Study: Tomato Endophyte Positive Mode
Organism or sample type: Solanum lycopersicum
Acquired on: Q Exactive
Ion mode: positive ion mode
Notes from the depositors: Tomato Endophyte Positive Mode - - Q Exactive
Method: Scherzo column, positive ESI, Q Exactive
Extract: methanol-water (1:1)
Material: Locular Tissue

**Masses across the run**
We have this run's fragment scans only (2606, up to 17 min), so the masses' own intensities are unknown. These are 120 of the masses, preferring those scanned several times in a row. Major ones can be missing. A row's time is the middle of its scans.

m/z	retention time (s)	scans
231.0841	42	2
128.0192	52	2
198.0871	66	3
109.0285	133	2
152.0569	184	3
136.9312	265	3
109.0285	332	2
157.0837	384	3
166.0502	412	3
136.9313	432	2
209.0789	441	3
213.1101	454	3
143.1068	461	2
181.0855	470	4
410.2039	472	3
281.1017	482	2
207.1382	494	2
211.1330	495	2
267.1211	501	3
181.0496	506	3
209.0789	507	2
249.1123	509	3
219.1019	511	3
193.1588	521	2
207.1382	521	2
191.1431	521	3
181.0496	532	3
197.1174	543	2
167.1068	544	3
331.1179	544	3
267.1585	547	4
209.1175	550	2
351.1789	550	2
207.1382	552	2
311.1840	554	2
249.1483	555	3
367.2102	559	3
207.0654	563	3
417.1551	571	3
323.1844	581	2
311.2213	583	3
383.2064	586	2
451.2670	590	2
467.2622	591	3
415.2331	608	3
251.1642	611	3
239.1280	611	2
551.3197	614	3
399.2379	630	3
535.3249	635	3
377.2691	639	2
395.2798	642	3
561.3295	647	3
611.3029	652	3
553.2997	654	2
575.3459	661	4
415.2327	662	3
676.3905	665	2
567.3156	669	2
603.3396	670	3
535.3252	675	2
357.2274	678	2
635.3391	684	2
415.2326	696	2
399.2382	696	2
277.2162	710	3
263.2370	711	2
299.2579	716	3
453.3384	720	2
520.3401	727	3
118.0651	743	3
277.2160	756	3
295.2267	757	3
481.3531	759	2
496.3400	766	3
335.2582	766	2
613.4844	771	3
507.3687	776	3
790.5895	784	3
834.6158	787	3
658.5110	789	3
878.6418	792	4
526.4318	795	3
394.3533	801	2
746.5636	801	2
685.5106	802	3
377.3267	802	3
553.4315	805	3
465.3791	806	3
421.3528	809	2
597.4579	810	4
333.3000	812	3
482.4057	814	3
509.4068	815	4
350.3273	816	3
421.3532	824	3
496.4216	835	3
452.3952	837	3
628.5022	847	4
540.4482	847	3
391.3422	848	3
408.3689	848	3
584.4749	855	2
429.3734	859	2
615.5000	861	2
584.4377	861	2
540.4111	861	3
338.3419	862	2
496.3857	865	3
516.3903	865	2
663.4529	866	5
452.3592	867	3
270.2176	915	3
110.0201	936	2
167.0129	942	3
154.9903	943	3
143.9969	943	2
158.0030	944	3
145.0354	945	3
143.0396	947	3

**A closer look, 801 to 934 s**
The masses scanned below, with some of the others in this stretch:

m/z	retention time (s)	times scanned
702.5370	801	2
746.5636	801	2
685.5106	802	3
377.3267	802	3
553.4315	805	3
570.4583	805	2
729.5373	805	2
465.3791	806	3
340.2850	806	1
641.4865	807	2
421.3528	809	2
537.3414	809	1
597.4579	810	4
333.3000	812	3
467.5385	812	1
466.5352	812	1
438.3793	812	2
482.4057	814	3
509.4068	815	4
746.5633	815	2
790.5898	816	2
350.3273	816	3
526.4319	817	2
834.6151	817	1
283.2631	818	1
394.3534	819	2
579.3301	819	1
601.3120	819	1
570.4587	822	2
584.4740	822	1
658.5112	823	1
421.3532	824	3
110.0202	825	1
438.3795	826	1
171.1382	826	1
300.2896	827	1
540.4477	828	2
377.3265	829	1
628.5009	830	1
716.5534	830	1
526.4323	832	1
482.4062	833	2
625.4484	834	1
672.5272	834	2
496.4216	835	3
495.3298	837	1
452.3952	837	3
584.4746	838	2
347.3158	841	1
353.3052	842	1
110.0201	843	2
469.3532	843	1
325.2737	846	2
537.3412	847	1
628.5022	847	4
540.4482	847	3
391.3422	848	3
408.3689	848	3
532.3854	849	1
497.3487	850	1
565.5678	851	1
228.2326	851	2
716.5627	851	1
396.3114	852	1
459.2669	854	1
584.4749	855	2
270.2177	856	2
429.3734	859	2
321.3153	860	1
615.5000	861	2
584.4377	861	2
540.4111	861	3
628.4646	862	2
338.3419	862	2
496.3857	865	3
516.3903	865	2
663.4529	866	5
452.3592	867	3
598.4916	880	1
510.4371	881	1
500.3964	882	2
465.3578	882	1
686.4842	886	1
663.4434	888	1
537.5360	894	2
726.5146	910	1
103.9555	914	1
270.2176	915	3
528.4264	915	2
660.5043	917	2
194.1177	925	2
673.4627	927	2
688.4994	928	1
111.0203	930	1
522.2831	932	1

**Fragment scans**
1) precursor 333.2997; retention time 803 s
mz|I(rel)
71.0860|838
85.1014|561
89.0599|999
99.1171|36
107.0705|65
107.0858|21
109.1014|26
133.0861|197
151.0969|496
Tentatively 2-[2-(2-tridecoxyethoxy)ethoxy]ethanol, CCCCCCCCCCCCCOCCOCCOCCO or a related isomer (C19H40O4, [M+H]+).
Assigned peaks: m/z 71.0860 C5H11+ | m/z 85.1014 C6H13+ | m/z 107.0705 C4H11O3+ | m/z 151.0969 C6H15O4+

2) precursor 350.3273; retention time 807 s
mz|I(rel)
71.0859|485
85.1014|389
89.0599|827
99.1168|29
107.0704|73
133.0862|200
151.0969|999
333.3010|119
Comes out with scan 1, and the two masses fit one molecule, C19H40O4, as [M+H]+ there and [M+NH4]+ here. Tentatively 2-[2-(2-tridecoxyethoxy)ethoxy]ethanol, CCCCCCCCCCCCCOCCOCCOCCO or a related isomer (C19H40O4, [M+NH4]+). Likely class: Organooxygen compounds.
Assigned peaks: m/z 71.0859 C5H11+ | m/z 85.1014 C6H13+ | m/z 107.0704 C4H11O3+ | m/z 151.0969 C6H15O4+ | m/z 333.3010 C19H41O4+

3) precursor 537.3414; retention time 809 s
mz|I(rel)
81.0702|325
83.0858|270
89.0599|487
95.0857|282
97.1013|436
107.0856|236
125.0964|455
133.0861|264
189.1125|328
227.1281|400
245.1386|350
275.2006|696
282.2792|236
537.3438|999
Formula candidates: C30H49O8+ 0.54. Assuming C30H49O8+: fragment formulas: 275.2006 C18H27O2+, 245.1386 C12H21O5+, 227.1281 C12H19O4+, 189.1125 C9H17O4+, 125.0964 C8H13O+, 107.0856 C8H11+, 97.1013 C7H13+, 95.0857 C7H11+, 83.0858 C6H11+, 81.0702 C6H9+.

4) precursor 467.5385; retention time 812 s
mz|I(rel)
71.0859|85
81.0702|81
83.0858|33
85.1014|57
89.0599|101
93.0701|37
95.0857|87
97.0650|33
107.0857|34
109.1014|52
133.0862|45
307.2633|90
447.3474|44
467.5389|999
Tentative composition C32H68N+. The selected precursor is its M+1 isotope peak.

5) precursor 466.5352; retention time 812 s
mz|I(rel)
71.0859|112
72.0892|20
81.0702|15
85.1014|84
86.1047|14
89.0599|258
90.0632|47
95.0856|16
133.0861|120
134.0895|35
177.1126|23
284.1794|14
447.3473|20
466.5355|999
Tentative composition C32H68N+.

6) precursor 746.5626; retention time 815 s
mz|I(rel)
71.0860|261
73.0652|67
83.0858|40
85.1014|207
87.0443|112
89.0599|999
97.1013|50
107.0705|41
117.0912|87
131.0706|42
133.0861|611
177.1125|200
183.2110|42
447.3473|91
Tentatively CCCCCCCCCCCCCOCCOCCOCCOCCOCCOCCOCCOCCOCCOCCOCCOCCO or a related isomer (C37H76O13, [M+NH4]+).
Assigned peaks: m/z 71.0860 C5H11+ | m/z 73.0652 C4H9O+ | m/z 85.1014 C6H13+ | m/z 87.0443 C4H7O2+ | m/z 89.0599 C4H9O2+ | m/z 97.1013 C7H13+ | m/z 107.0705 C4H11O3+ | m/z 117.0912 C6H13O2+ | m/z 131.0706 C6H11O3+ | m/z 133.0861 C6H13O3+ | m/z 177.1125 C8H17O4+ | m/z 183.2110 C13H27+
Possible structures for C37H76O13 [M+NH4]+ (probability): CCCCCCCCCCCCCOCCOCCOCCOCCOCCOCCOCCOCCOCCOCCOCCOCCO 37% | CC(C)CCCCCCCCCCOCCOCCOCCOCCOCCOCCOCCOCCOCCOCCOCCOCCO 4% | other 59%

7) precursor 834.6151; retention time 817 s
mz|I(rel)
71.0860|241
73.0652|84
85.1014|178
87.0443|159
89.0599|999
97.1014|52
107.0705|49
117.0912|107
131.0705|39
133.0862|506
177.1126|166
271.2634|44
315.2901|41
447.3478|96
Tentatively CCCCCCCCCCCCCOCCOCCOCCOCCOCCOCCOCCOCCOCCOCCOCCOCCOCCOCCO or a related isomer (C41H84O15, [M+NH4]+). Likely class: Organooxygen compounds.
Assigned peaks: m/z 71.0860 C5H11+ | m/z 73.0652 C4H9O+ | m/z 85.1014 C6H13+ | m/z 87.0443 C4H7O2+ | m/z 89.0599 C4H9O2+ | m/z 97.1014 C7H13+ | m/z 107.0705 C4H11O3+ | m/z 117.0912 C6H13O2+ | m/z 133.0862 C6H13O3+ | m/z 177.1126 C8H17O4+ | m/z 271.2634 C17H35O2+ | m/z 315.2901 C19H39O3+ | m/z 447.3478 C28H47O4+
Possible structures for C41H84O15 [M+NH4]+ (probability): CCCCCCCCCCCCCOCCOCCOCCOCCOCCOCCOCCOCCOCCOCCOCCOCCOCCOCCO 37% | CC(C)CCCCCCCCCCOCCOCCOCCOCCOCCOCCOCCOCCOCCOCCOCCOCCOCCOCCO 5% | other 58%

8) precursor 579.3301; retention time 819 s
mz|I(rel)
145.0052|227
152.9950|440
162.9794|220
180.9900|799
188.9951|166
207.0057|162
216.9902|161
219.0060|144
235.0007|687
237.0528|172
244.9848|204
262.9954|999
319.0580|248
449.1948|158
Tentative composition C28H52O10P+.
Assigned peaks: m/z 145.0052 C5H6O3P+ | m/z 152.9950 C3H6O5P+ | m/z 162.9794 C4H4O5P+ | m/z 180.9900 C4H6O6P+ | m/z 188.9951 C6H6O5P+ | m/z 207.0057 C6H8O6P+ | m/z 216.9902 C7H6O6P+ | m/z 219.0060 C7H8O6P+ | m/z 235.0007 C7H8O7P+ | m/z 237.0528 C8H14O6P+ | m/z 244.9848 C8H6O7P+ | m/z 262.9954 C8H8O8P+ | m/z 449.1948 C20H34O9P+

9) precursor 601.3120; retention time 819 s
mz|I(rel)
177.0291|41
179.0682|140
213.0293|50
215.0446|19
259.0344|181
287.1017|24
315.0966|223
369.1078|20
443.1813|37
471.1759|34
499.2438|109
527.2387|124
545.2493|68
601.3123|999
Likely formula C28H51O10P ([M+Na]+, ion C28H51NaO10P+).
Assigned peaks: m/z 177.0291 C4H11NaO4P+ | m/z 179.0682 C8H12NaO3+ | m/z 213.0293 C7H11NaO4P+ | m/z 215.0446 C7H13NaO4P+ | m/z 259.0344 C8H13NaO6P+ | m/z 287.1017 C11H21NaO5P+ | m/z 315.0966 C12H21NaO6P+ | m/z 369.1078 C15H23NaO7P+ | m/z 443.1813 C19H33NaO8P+ | m/z 471.1759 C20H33NaO9P+ | m/z 499.2438 C23H41NaO8P+ | m/z 527.2387 C24H41NaO9P+ | m/z 545.2493 C24H43NaO10P+ | m/z 601.3123 C28H51NaO10P+ (precursor)

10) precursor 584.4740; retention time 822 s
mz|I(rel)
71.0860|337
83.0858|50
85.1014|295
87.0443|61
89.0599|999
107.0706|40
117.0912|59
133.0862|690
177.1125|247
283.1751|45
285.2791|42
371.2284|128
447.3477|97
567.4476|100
Tentatively CCCCCCCCCCCCCCOCCOCCOCCOCCOCCOCCOCCOCCO or a related isomer (C30H62O9, [M+NH4]+). Likely class: Organooxygen compounds.
Assigned peaks: m/z 71.0860 C5H11+ | m/z 83.0858 C6H11+ | m/z 85.1014 C6H13+ | m/z 87.0443 C4H7O2+ | m/z 89.0599 C4H9O2+ | m/z 117.0912 C6H13O2+ | m/z 133.0862 C6H13O3+ | m/z 177.1125 C8H17O4+ | m/z 283.1751 C12H27O7+ | m/z 285.2791 C18H37O2+ | m/z 371.2284 C16H35O9+ | m/z 567.4476 C30H63O9+

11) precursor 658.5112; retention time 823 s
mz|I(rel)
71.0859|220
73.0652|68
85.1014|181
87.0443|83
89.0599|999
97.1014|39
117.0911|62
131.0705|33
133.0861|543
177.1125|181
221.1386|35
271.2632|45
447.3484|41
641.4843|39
Tentatively C13-Alcohol-10-ethoxylate, CCCCCCCCCCCCCOCCOCCOCCOCCOCCOCCOCCOCCOCCOCCO or a related isomer (C33H68O11, [M+NH4]+). Likely class: Organooxygen compounds.
Assigned peaks: m/z 71.0859 C5H11+ | m/z 73.0652 C4H9O+ | m/z 85.1014 C6H13+ | m/z 87.0443 C4H7O2+ | m/z 89.0599 C4H9O2+ | m/z 117.0911 C6H13O2+ | m/z 133.0861 C6H13O3+ | m/z 177.1125 C8H17O4+ | m/z 271.2632 C17H35O2+
Possible structures for C33H68O11 [M+NH4]+ (probability): C13-Alcohol-10-ethoxylate, CCCCCCCCCCCCCOCCOCCOCCOCCOCCOCCOCCOCCOCCOCCO 38% | CC(C)CCCCCCCCCCOCCOCCOCCOCCOCCOCCOCCOCCOCCOCCO 4% | other 58%

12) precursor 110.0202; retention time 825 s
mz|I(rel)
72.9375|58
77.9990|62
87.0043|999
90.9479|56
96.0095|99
Reads as inorganic or metal-containing ion.

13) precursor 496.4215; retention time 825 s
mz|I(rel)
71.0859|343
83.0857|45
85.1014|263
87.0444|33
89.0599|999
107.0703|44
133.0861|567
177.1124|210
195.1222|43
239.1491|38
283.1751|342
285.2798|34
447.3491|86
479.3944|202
Tentatively 3,6,9,12,15,18-Hexaoxadotriacontan-1-ol, CCCCCCCCCCCCCCOCCOCCOCCOCCOCCOCCO or a related isomer (C26H54O7, [M+NH4]+). Likely class: Organooxygen compounds.
Assigned peaks: m/z 71.0859 C5H11+ | m/z 83.0857 C6H11+ | m/z 85.1014 C6H13+ | m/z 107.0703 C4H11O3+ | m/z 195.1222 C8H19O5+ | m/z 283.1751 C12H27O7+ | m/z 479.3944 C26H55O7+

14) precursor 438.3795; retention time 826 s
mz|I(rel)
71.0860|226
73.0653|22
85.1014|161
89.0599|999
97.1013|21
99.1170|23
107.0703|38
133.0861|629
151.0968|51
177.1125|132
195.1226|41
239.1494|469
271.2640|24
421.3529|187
Likely formula C23H48O6 ([M+NH4]+, ion C23H52NO6+). Likely class: Organooxygen compounds.
Assigned peaks: m/z 71.0860 C5H11+ | m/z 85.1014 C6H13+ | m/z 151.0968 C6H15O4+ | m/z 195.1226 C8H19O5+ | m/z 239.1494 C10H23O6+ | m/z 421.3529 C23H49O6+

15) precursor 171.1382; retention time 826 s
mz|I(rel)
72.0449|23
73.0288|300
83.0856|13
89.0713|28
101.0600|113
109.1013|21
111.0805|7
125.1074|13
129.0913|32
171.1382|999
Tentatively the lipid FA 10:1 (C10H18O2, [M+H]+).
Assigned peaks: m/z 73.0288 C3H5O2+ | m/z 83.0856 C6H11+ | m/z 101.0600 C5H9O2+ | m/z 109.1013 C8H13+ | m/z 129.0913 C7H13O2+ | m/z 171.1382 C10H19O2+ (precursor)

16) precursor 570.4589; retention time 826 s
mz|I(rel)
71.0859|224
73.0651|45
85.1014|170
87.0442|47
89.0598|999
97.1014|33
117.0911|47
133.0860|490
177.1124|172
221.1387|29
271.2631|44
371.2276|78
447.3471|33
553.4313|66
Tentatively CCCCCCCCCCCCCOCCOCCOCCOCCOCCOCCOCCOCCO or a related isomer (C29H60O9, [M+NH4]+).
Assigned peaks: m/z 71.0859 C5H11+ | m/z 73.0651 C4H9O+ | m/z 85.1014 C6H13+ | m/z 87.0442 C4H7O2+ | m/z 89.0598 C4H9O2+ | m/z 117.0911 C6H13O2+ | m/z 133.0860 C6H13O3+ | m/z 177.1124 C8H17O4+ | m/z 271.2631 C17H35O2+ | m/z 371.2276 C16H35O9+ | m/z 553.4313 C29H61O9+
Possible structures for C29H60O9 [M+NH4]+ (probability): CCCCCCCCCCCCCOCCOCCOCCOCCOCCOCCOCCOCCO 41% | CC(C)CCCCCCCCCCOCCOCCOCCOCCOCCOCCOCCOCCO 10% | other 49%

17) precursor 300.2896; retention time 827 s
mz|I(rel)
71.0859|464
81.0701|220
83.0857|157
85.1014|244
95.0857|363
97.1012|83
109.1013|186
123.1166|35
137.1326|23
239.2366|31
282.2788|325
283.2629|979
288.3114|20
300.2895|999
[M+H]+ of C18H37NO2; probably Palmitoylethanolamide, CCCCCCCCCCCCCCCC(=O)NCCO or a near isomer. Likely class: Organonitrogen compounds.
Assigned peaks: m/z 71.0859 C5H11+ | m/z 81.0701 C6H9+ | m/z 83.0857 C6H11+ | m/z 85.1014 C6H13+ | m/z 95.0857 C7H11+ | m/z 97.1012 C7H13+ | m/z 109.1013 C8H13+ | m/z 282.2788 C18H36NO+ | m/z 283.2629 C18H35O2+ | m/z 300.2895 C18H38NO2+ (precursor)

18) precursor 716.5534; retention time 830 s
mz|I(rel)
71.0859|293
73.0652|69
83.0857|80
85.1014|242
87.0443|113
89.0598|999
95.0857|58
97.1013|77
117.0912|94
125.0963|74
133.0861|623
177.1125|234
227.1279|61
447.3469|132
Tentatively CCCCCCCCCCCCCCOCCOCCOCCOCCOCCOCCOCCOCCOCCOCCOCCO or a related isomer (C36H74O12, [M+NH4]+). Likely class: Organooxygen compounds.
Assigned peaks: m/z 71.0859 C5H11+ | m/z 73.0652 C4H9O+ | m/z 83.0857 C6H11+ | m/z 85.1014 C6H13+ | m/z 87.0443 C4H7O2+ | m/z 89.0598 C4H9O2+ | m/z 95.0857 C7H11+ | m/z 97.1013 C7H13+ | m/z 117.0912 C6H13O2+ | m/z 125.0963 C8H13O+ | m/z 133.0861 C6H13O3+ | m/z 177.1125 C8H17O4+ | m/z 227.1279 C12H19O4+

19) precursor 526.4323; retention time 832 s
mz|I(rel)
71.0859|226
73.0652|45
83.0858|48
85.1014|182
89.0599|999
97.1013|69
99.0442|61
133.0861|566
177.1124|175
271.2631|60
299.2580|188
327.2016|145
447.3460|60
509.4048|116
Likely formula C27H56O8 ([M+NH4]+, ion C27H60NO8+). Likely class: Organooxygen compounds.
Assigned peaks: m/z 71.0859 C5H11+ | m/z 73.0652 C4H9O+ | m/z 83.0858 C6H11+ | m/z 85.1014 C6H13+ | m/z 97.1013 C7H13+ | m/z 99.0442 C5H7O2+ | m/z 271.2631 C17H35O2+ | m/z 327.2016 C14H31O8+ | m/z 509.4048 C27H57O8+
Possible structures for C27H56O8 [M+NH4]+ (probability): CCCCCCCCCCCCCOCCOCCOCCOCCOCCOCCOCCO 11% | CC(C)CCCCCCCCCCOCCOCCOCCOCCOCCOCCOCCO 7% | other 82%

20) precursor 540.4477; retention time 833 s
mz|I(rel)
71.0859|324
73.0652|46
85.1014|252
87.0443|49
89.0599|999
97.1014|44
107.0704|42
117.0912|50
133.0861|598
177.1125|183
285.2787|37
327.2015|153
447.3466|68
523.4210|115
Tentatively CCCCCCCCCCCCCCOCCOCCOCCOCCOCCOCCOCCO or a related isomer (C28H58O8, [M+NH4]+). Likely class: Organooxygen compounds.
Assigned peaks: m/z 71.0859 C5H11+ | m/z 73.0652 C4H9O+ | m/z 85.1014 C6H13+ | m/z 87.0443 C4H7O2+ | m/z 97.1014 C7H13+ | m/z 107.0704 C4H11O3+ | m/z 117.0912 C6H13O2+ | m/z 327.2015 C14H31O8+ | m/z 523.4210 C28H59O8+

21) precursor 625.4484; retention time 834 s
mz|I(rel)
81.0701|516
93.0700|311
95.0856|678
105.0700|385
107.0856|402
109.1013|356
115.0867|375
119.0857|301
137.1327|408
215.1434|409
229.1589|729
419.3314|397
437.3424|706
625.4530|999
Fragments with one fitting formula: 137.1327 C10H17+, 119.0857 C9H11+, 115.0867 C5H11N2O+, 109.1013 C8H13+, 107.0856 C8H11+, 105.0700 C8H9+, 95.0856 C7H11+, 93.0700 C7H9+, 81.0701 C6H9+.

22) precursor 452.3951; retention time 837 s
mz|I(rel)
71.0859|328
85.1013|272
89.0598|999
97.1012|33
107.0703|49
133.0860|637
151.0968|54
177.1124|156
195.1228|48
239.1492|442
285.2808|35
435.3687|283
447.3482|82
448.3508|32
[M+NH4]+ of C24H50O6; probably CCCCCCCCCCCCCCOCCOCCOCCOCCOCCO or a near isomer. Likely class: Organooxygen compounds.
Assigned peaks: m/z 71.0859 C5H11+ | m/z 85.1013 C6H13+ | m/z 107.0703 C4H11O3+ | m/z 151.0968 C6H15O4+ | m/z 195.1228 C8H19O5+ | m/z 239.1492 C10H23O6+ | m/z 435.3687 C24H51O6+

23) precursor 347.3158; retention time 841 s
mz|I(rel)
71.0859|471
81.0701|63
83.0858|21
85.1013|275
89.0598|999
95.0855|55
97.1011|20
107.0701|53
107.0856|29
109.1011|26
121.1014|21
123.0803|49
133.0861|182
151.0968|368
[M+H]+ of C20H42O4; probably 2-[2-(2-tetradecoxyethoxy)ethoxy]ethanol, CCCCCCCCCCCCCCOCCOCCOCCO or a near isomer. Likely class: Organooxygen compounds.
Assigned peaks: m/z 71.0859 C5H11+ | m/z 81.0701 C6H9+ | m/z 85.1013 C6H13+ | m/z 95.0855 C7H11+ | m/z 107.0701 C4H11O3+ | m/z 123.0803 C8H11O+ | m/z 151.0968 C6H15O4+

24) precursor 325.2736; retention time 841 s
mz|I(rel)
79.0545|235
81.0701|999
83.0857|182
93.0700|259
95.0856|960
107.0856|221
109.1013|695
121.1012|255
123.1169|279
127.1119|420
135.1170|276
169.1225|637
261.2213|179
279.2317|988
Likely formula C20H36O3 ([M+H]+, ion C20H37O3+). Likely class: Fatty Acyls.
Assigned peaks: m/z 79.0545 C6H7+ | m/z 81.0701 C6H9+ | m/z 83.0857 C6H11+ | m/z 93.0700 C7H9+ | m/z 95.0856 C7H11+ | m/z 107.0856 C8H11+ | m/z 109.1013 C8H13+ | m/z 121.1012 C9H13+ | m/z 123.1169 C9H15+ | m/z 127.1119 C8H15O+ | m/z 135.1170 C10H15+ | m/z 169.1225 C10H17O2+ | m/z 261.2213 C18H29O+ | m/z 279.2317 C18H31O2+

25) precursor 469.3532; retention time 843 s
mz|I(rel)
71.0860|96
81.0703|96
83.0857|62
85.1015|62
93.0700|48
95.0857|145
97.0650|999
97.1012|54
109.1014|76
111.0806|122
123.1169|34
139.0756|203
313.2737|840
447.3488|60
Tentative composition C27H49O6+. The call may need more than this one scan.
Assigned peaks: m/z 71.0860 C5H11+ | m/z 81.0703 C6H9+ | m/z 83.0857 C6H11+ | m/z 85.1015 C6H13+ | m/z 93.0700 C7H9+ | m/z 95.0857 C7H11+ | m/z 97.0650 C6H9O+ | m/z 97.1012 C7H13+ | m/z 109.1014 C8H13+ | m/z 111.0806 C7H11O+ | m/z 139.0756 C8H11O2+ | m/z 313.2737 C19H37O3+

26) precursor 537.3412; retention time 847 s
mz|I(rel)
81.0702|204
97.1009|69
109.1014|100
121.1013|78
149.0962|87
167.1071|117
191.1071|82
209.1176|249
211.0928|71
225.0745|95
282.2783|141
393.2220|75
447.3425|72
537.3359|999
Fragments with one fitting formula: 167.1071 C10H15O2+, 149.0962 C10H13O+, 121.1013 C9H13+, 109.1014 C8H13+, 97.1009 C7H13+, 81.0702 C6H9+.

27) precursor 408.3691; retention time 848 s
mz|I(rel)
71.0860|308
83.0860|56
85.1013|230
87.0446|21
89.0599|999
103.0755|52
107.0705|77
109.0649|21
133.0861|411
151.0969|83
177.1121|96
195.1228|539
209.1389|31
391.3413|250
Tentatively 2-[2-[2-(2-tetradecoxyethoxy)ethoxy]ethoxy]ethanol, CCCCCCCCCCCCCCOCCOCCOCCOCCO or a related isomer (C22H46O5, [M+NH4]+). Likely class: Organooxygen compounds.
Assigned peaks: m/z 71.0860 C5H11+ | m/z 83.0860 C6H11+ | m/z 85.1013 C6H13+ | m/z 103.0755 C5H11O2+ | m/z 107.0705 C4H11O3+ | m/z 151.0969 C6H15O4+ | m/z 195.1228 C8H19O5+ | m/z 391.3413 C22H47O5+

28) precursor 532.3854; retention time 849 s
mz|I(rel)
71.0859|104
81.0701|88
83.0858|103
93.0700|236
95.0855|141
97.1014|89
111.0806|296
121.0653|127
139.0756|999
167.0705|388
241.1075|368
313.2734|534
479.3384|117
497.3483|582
Tentative composition C28H54NO8+.
Assigned peaks: m/z 71.0859 C5H11+ | m/z 81.0701 C6H9+ | m/z 83.0858 C6H11+ | m/z 93.0700 C7H9+ | m/z 95.0855 C7H11+ | m/z 97.1014 C7H13+ | m/z 111.0806 C7H11O+ | m/z 121.0653 C8H9O+ | m/z 139.0756 C8H11O2+ | m/z 167.0705 C9H11O3+ | m/z 241.1075 C12H17O5+ | m/z 313.2734 C19H37O3+ | m/z 479.3384 C28H47O6+ | m/z 497.3483 C28H49O7+

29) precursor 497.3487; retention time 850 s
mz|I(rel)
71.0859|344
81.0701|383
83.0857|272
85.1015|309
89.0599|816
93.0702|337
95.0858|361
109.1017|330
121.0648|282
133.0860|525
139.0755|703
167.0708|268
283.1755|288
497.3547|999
Formula candidates: C28H49O7+ 0.58. If right, neutral C28H48O7, [M+H]+. Assuming C28H49O7+: fragment formulas: 283.1755 C12H27O7+, 167.0708 C9H11O3+, 139.0755 C8H11O2+, 121.0648 C8H9O+, 109.1017 C8H13+, 95.0858 C7H11+, 93.0702 C7H9+, 85.1015 C6H13+, 83.0857 C6H11+, 81.0701 C6H9+, 71.0859 C5H11+.

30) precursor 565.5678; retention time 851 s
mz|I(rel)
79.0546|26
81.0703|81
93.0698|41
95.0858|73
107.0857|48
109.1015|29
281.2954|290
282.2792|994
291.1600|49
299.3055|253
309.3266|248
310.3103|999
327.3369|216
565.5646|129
[M+H]+ of C36H72N2O2; probably N-[2-(hexadecanoylamino)ethyl]octadecanamide, CCCCCCCCCCCCCCCCCC(=O)NCCNC(=O)CCCCCCCCCCCCCCC or a near isomer.
Assigned peaks: m/z 81.0703 C6H9+ | m/z 93.0698 C7H9+ | m/z 95.0858 C7H11+ | m/z 107.0857 C8H11+ | m/z 281.2954 C18H37N2+ | m/z 282.2792 C18H36NO+ | m/z 299.3055 C18H39N2O+ | m/z 309.3266 C20H41N2+ | m/z 310.3103 C20H40NO+ | m/z 327.3369 C20H43N2O+ | m/z 565.5646 C36H73N2O2+ (precursor)

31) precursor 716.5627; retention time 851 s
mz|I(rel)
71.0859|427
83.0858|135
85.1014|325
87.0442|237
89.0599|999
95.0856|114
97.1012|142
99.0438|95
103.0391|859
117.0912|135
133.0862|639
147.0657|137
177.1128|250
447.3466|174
Fragments with one fitting formula: 147.0657 C6H11O4+, 133.0862 C6H13O3+, 117.0912 C6H13O2+, 103.0391 C4H7O3+, 97.1012 C7H13+, 95.0856 C7H11+, 89.0599 C4H9O2+, 87.0442 C4H7O2+, 85.1014 C6H13+, 83.0858 C6H11+, 71.0859 C5H11+.

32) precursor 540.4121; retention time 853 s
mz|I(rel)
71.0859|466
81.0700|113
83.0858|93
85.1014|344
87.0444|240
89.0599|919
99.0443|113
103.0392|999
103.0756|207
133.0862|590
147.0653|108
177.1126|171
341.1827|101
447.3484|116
Tentatively CCCCCCCCCCCCCOCCOCCOCCOCCOCCOCCOCC(=O)O or a related isomer (C27H54O9, [M+NH4]+). Likely class: Carboxylic acids and derivatives.
Assigned peaks: m/z 71.0859 C5H11+ | m/z 81.0700 C6H9+ | m/z 83.0858 C6H11+ | m/z 85.1014 C6H13+ | m/z 87.0444 C4H7O2+ | m/z 89.0599 C4H9O2+ | m/z 99.0443 C5H7O2+ | m/z 103.0392 C4H7O3+ | m/z 103.0756 C5H11O2+ | m/z 133.0862 C6H13O3+ | m/z 147.0653 C6H11O4+ | m/z 177.1126 C8H17O4+

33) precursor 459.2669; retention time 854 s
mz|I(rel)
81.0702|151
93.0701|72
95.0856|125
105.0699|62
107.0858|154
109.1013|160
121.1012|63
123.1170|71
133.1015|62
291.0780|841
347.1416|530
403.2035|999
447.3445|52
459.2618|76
Tentative composition C27H40O4P+.
Assigned peaks: m/z 81.0702 C6H9+ | m/z 93.0701 C7H9+ | m/z 95.0856 C7H11+ | m/z 105.0699 C8H9+ | m/z 107.0858 C8H11+ | m/z 109.1013 C8H13+ | m/z 121.1012 C9H13+ | m/z 123.1170 C9H15+ | m/z 133.1015 C10H13+ | m/z 291.0780 C15H16O4P+ | m/z 347.1416 C19H24O4P+ | m/z 403.2035 C23H32O4P+ | m/z 459.2618 C27H40O4P+ (precursor)

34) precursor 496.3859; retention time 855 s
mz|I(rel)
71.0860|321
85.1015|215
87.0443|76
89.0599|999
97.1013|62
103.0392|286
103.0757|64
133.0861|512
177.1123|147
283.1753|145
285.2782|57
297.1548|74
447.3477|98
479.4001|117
Likely formula C25H50O8 ([M+NH4]+, ion C25H54NO8+).
Assigned peaks: m/z 71.0860 C5H11+ | m/z 85.1015 C6H13+ | m/z 87.0443 C4H7O2+ | m/z 89.0599 C4H9O2+ | m/z 97.1013 C7H13+ | m/z 103.0392 C4H7O3+ | m/z 103.0757 C5H11O2+ | m/z 133.0861 C6H13O3+ | m/z 177.1123 C8H17O4+ | m/z 283.1753 C12H27O7+ | m/z 285.2782 C18H37O2+ | m/z 297.1548 C12H25O8+
Possible structures for C25H50O8 [M+NH4]+ (probability): CCCCCCCCCCCCCOCCOCCOCCOCCOCCOCC(=O)O 15% | CCCCCCCCCCCCCOC(=O)COCCOCCOCCOCCOCCO (in silico) 6% | other 79%

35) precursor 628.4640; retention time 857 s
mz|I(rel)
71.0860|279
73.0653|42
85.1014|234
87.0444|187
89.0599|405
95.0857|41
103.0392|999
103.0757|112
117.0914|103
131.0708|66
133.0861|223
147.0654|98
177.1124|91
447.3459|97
Tentatively CCCCCCCCCCCCCOCCOCCOCCOCCOCCOCCOCCOCCOCC(=O)O or a related isomer (C31H62O11, [M+NH4]+). Likely class: Carboxylic acids and derivatives.
Assigned peaks: m/z 71.0860 C5H11+ | m/z 73.0653 C4H9O+ | m/z 85.1014 C6H13+ | m/z 87.0444 C4H7O2+ | m/z 89.0599 C4H9O2+ | m/z 95.0857 C7H11+ | m/z 103.0392 C4H7O3+ | m/z 103.0757 C5H11O2+ | m/z 117.0914 C6H13O2+ | m/z 131.0708 C6H11O3+ | m/z 133.0861 C6H13O3+ | m/z 147.0654 C6H11O4+ | m/z 177.1124 C8H17O4+

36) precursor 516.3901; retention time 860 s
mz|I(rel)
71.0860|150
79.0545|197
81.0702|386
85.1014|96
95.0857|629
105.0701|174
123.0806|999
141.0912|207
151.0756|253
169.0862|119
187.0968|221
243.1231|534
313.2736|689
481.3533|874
Tentative composition C28H54NO7+.
Assigned peaks: m/z 71.0860 C5H11+ | m/z 79.0545 C6H7+ | m/z 81.0702 C6H9+ | m/z 85.1014 C6H13+ | m/z 95.0857 C7H11+ | m/z 105.0701 C8H9+ | m/z 123.0806 C8H11O+ | m/z 141.0912 C8H13O2+ | m/z 151.0756 C9H11O2+ | m/z 169.0862 C9H13O3+ | m/z 187.0968 C9H15O4+ | m/z 243.1231 C12H19O5+ | m/z 313.2736 C19H37O3+ | m/z 481.3533 C28H49O6+

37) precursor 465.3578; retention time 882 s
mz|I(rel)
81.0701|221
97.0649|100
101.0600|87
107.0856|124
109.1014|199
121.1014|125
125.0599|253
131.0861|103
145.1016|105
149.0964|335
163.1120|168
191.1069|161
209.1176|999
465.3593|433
Tentative composition C28H49O5+. The call may need more than this one scan.
Assigned peaks: m/z 81.0701 C6H9+ | m/z 97.0649 C6H9O+ | m/z 101.0600 C5H9O2+ | m/z 107.0856 C8H11+ | m/z 109.1014 C8H13+ | m/z 121.1014 C9H13+ | m/z 125.0599 C7H9O2+ | m/z 131.0861 C10H11+ | m/z 145.1016 C11H13+ | m/z 149.0964 C10H13O+ | m/z 163.1120 C11H15O+ | m/z 191.1069 C12H15O2+ | m/z 209.1176 C12H17O3+ | m/z 465.3593 C28H49O5+ (precursor)

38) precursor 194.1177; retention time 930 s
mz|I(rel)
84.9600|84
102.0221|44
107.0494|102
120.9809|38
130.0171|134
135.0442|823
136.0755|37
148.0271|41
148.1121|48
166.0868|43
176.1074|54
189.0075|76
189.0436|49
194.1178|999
Ion formula C11H16NO2+; adduct and structure open.
Assigned peaks: m/z 107.0494 C7H7O+ | m/z 135.0442 C8H7O2+ | m/z 136.0755 C8H10NO+ | m/z 148.1121 C10H14N+ | m/z 166.0868 C9H12NO2+ | m/z 176.1074 C11H14NO+ | m/z 194.1178 C11H16NO2+ (precursor)

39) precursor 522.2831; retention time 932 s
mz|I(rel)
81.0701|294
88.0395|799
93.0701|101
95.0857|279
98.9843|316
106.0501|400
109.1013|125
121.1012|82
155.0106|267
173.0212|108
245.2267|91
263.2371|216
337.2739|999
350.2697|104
Tentatively the lipid LPS 18:2 (C24H44NO9P, [M+H]+).
Assigned peaks: m/z 81.0701 C6H9+ | m/z 88.0395 C3H6NO2+ | m/z 93.0701 C7H9+ | m/z 95.0857 C7H11+ | m/z 98.9843 H4O4P+ | m/z 106.0501 C3H8NO3+ | m/z 109.1013 C8H13+ | m/z 121.1012 C9H13+ | m/z 155.0106 C3H8O5P+ | m/z 173.0212 C3H10O6P+ | m/z 245.2267 C18H29+ | m/z 263.2371 C18H31O+ | m/z 337.2739 C21H37O3+ | m/z 350.2697 C21H36NO3+

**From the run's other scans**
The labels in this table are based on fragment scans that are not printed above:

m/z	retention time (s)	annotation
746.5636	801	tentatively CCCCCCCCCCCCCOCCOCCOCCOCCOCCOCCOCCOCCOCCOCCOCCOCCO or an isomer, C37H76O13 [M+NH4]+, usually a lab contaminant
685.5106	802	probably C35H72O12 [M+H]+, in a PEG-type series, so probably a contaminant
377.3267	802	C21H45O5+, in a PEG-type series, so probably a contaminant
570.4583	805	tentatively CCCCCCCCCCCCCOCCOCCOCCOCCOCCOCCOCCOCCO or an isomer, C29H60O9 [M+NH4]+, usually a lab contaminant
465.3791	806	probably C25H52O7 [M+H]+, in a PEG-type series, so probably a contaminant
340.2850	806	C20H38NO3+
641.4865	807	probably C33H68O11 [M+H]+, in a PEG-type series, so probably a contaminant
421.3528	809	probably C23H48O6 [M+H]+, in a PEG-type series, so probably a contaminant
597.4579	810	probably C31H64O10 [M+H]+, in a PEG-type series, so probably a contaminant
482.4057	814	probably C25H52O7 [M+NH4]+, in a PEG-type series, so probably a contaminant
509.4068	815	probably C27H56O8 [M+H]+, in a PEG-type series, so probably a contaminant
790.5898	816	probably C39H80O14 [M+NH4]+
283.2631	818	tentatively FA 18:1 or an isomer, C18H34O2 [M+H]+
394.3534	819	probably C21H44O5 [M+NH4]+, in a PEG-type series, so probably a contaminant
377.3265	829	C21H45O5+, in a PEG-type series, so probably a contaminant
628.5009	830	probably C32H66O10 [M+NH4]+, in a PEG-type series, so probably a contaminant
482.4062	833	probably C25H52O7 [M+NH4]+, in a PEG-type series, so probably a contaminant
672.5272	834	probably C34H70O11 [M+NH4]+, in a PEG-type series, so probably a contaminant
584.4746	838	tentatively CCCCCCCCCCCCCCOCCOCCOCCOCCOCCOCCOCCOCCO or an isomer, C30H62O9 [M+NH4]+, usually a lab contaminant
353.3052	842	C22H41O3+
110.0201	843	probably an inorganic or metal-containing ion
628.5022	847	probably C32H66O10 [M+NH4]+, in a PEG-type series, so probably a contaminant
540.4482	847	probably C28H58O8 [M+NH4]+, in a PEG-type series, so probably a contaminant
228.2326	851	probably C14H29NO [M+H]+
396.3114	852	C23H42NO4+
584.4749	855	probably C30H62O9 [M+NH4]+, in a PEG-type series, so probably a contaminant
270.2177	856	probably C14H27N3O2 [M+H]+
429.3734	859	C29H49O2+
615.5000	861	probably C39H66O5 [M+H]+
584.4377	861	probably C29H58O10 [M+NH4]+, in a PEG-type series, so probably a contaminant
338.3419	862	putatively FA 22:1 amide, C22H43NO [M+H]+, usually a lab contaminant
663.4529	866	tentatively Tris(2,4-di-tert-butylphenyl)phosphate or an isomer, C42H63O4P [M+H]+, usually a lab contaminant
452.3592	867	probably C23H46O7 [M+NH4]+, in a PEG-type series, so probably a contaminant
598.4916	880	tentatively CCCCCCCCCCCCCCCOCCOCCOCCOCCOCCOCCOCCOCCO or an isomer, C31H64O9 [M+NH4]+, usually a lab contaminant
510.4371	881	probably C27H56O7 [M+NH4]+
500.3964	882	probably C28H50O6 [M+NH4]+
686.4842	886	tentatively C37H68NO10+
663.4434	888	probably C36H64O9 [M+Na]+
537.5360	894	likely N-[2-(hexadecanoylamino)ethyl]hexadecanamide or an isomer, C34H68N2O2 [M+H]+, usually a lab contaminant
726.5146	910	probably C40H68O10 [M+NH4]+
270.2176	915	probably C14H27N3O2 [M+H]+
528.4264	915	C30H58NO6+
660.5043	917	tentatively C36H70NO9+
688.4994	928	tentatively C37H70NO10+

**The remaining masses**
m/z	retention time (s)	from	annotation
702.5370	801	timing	probably [M+NH4]+ of the molecule that gives 685.5106 (C35H72O12), in a PEG-type series, so probably a contaminant
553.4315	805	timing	probably [M+H]+ of the molecule that gives 570.4583 (tentatively CCCCCCCCCCCCCOCCOCCOCCOCCOCCOCCOCCOCCO or an isomer), usually a lab contaminant
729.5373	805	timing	probably [M+H]+ of the molecule that gives 746.5636 (C37H76O13), usually a lab contaminant
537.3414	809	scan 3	unknown
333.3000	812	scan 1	tentatively 2-[2-(2-tridecoxyethoxy)ethoxy]ethanol or an isomer, C19H40O4 [M+H]+, usually a lab contaminant
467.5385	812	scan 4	perhaps an isotope peak of C32H68N+
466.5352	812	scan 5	tentatively C32H68N+
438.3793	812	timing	probably [M+NH4]+ of the molecule that gives 421.3528 (C23H48O6), in a PEG-type series, so probably a contaminant
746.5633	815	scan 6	tentatively CCCCCCCCCCCCCOCCOCCOCCOCCOCCOCCOCCOCCOCCOCCOCCOCCO or an isomer, C37H76O13 [M+NH4]+, usually a lab contaminant
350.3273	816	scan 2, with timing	probably [M+NH4]+ of the molecule that gives 333.3000 (tentatively 2-[2-(2-tridecoxyethoxy)ethoxy]ethanol or an isomer), usually a lab contaminant
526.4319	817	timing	probably [M+NH4]+ of the molecule that gives 509.4068 (C27H56O8), in a PEG-type series, so probably a contaminant
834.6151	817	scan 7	tentatively CCCCCCCCCCCCCOCCOCCOCCOCCOCCOCCOCCOCCOCCOCCOCCOCCOCCOCCO or an isomer, C41H84O15 [M+NH4]+, usually a lab contaminant
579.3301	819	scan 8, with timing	probably [M+H]+ of the molecule that gives 601.3120 (C28H51O10P)
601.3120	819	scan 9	probably C28H51O10P [M+Na]+
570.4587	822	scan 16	tentatively CCCCCCCCCCCCCOCCOCCOCCOCCOCCOCCOCCOCCO or an isomer, C29H60O9 [M+NH4]+, usually a lab contaminant
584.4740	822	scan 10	tentatively CCCCCCCCCCCCCCOCCOCCOCCOCCOCCOCCOCCOCCO or an isomer, C30H62O9 [M+NH4]+, usually a lab contaminant
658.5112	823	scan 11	tentatively C13-Alcohol-10-ethoxylate or an isomer, C33H68O11 [M+NH4]+, usually a lab contaminant
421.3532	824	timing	probably [M+H]+ of the molecule that gives 438.3795 (C23H48O6), in a PEG-type series, so probably a contaminant
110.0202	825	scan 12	probably an inorganic or metal-containing ion
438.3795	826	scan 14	probably C23H48O6 [M+NH4]+, in a PEG-type series, so probably a contaminant
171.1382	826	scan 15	tentatively FA 10:1, C10H18O2 [M+H]+
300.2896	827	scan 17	likely Palmitoylethanolamide or an isomer, C18H37NO2 [M+H]+
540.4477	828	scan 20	tentatively CCCCCCCCCCCCCCOCCOCCOCCOCCOCCOCCOCCO or an isomer, C28H58O8 [M+NH4]+, usually a lab contaminant
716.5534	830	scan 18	tentatively CCCCCCCCCCCCCCOCCOCCOCCOCCOCCOCCOCCOCCOCCOCCOCCO or an isomer, C36H74O12 [M+NH4]+, usually a lab contaminant
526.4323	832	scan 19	probably C27H56O8 [M+NH4]+, in a PEG-type series, so probably a contaminant
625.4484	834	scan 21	unknown
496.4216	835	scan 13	tentatively 3,6,9,12,15,18-Hexaoxadotriacontan-1-ol or an isomer, C26H54O7 [M+NH4]+, usually a lab contaminant
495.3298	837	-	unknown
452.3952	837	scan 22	likely CCCCCCCCCCCCCCOCCOCCOCCOCCOCCO or an isomer, C24H50O6 [M+NH4]+, usually a lab contaminant
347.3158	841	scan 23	likely 2-[2-(2-tetradecoxyethoxy)ethoxy]ethanol or an isomer, C20H42O4 [M+H]+, usually a lab contaminant
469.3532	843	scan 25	tentatively C27H49O6+
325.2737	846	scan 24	probably C20H36O3 [M+H]+
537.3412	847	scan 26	unknown
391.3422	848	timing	probably [M+H]+ of the molecule that gives 408.3689 (C22H46O5), usually a lab contaminant
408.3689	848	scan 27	tentatively 2-[2-[2-(2-tetradecoxyethoxy)ethoxy]ethoxy]ethanol or an isomer, C22H46O5 [M+NH4]+, usually a lab contaminant
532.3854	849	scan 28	tentatively C28H54NO8+
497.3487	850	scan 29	unknown
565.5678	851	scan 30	likely N-[2-(hexadecanoylamino)ethyl]octadecanamide or an isomer, C36H72N2O2 [M+H]+, usually a lab contaminant
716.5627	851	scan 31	unknown
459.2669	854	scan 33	tentatively C27H40O4P+
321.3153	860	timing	probably [M+H-NH3]+ of the molecule that gives 338.3419 (putatively FA 22:1 amide), usually a lab contaminant
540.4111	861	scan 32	tentatively CCCCCCCCCCCCCOCCOCCOCCOCCOCCOCCOCC(=O)O or an isomer, C27H54O9 [M+NH4]+, usually a lab contaminant
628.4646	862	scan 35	tentatively CCCCCCCCCCCCCOCCOCCOCCOCCOCCOCCOCCOCCOCC(=O)O or an isomer, C31H62O11 [M+NH4]+, usually a lab contaminant
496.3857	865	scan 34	probably C25H50O8 [M+NH4]+, in a PEG-type series, so probably a contaminant
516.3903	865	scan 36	tentatively C28H54NO7+
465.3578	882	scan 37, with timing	probably [M+H-H2O]+ of the molecule that gives 500.3964 (C28H50O6)
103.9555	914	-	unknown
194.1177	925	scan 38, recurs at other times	C11H16NO2+ (perhaps background, or a peak's tail)
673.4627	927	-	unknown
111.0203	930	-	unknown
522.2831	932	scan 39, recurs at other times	tentatively LPS 18:2, C24H44NO9P [M+H]+ (perhaps background, or a peak's tail)

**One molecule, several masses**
- At 801 s, 2 masses probably come from one molecule, tentatively CCCCCCCCCCCCCOCCOCCOCCOCCOCCOCCOCCOCCOCCOCCOCCOCCO or an isomer (C37H76O13), usually a lab contaminant: 746.5636 [M+NH4]+ and 729.5373 [M+H]+.
- At 802 s, 2 masses probably come from one molecule, C35H72O12, in a PEG-type series, so probably a contaminant: 685.5106 [M+H]+ and 702.5370 [M+NH4]+.
- At 805 s, 2 masses probably come from one molecule, tentatively CCCCCCCCCCCCCOCCOCCOCCOCCOCCOCCOCCOCCO or an isomer (C29H60O9), usually a lab contaminant: 570.4583 [M+NH4]+ and 553.4315 [M+H]+.
- At 809 s, 2 masses probably come from one molecule, C23H48O6, in a PEG-type series, so probably a contaminant: 421.3528 [M+H]+ and 438.3793 [M+NH4]+.
- At 812 s, 2 masses probably come from one molecule, tentatively 2-[2-(2-tridecoxyethoxy)ethoxy]ethanol or an isomer (C19H40O4), usually a lab contaminant: 333.3000 [M+H]+ and 350.3273 [M+NH4]+.
- At 815 s, 2 masses probably come from one molecule, C27H56O8, in a PEG-type series, so probably a contaminant: 509.4068 [M+H]+ and 526.4319 [M+NH4]+.
- At 819 s, 2 masses probably come from one molecule, C28H51O10P: 601.3120 [M+Na]+ and 579.3301 [M+H]+.
- At 826 s, 2 masses probably come from one molecule, C23H48O6, in a PEG-type series, so probably a contaminant: 438.3795 [M+NH4]+ and 421.3532 [M+H]+.
- At 848 s, 2 masses probably come from one molecule, tentatively 2-[2-[2-(2-tetradecoxyethoxy)ethoxy]ethoxy]ethanol or an isomer (C22H46O5), usually a lab contaminant: 408.3689 [M+NH4]+ and 391.3422 [M+H]+.
- At 862 s, 2 masses probably come from one molecule, putatively FA 22:1 amide (C22H43NO), usually a lab contaminant: 338.3419 [M+H]+ and 321.3153 [M+H-NH3]+.
- At 882 s, 2 masses probably come from one molecule, C28H50O6: 500.3964 [M+NH4]+ and 465.3578 [M+H-H2O]+.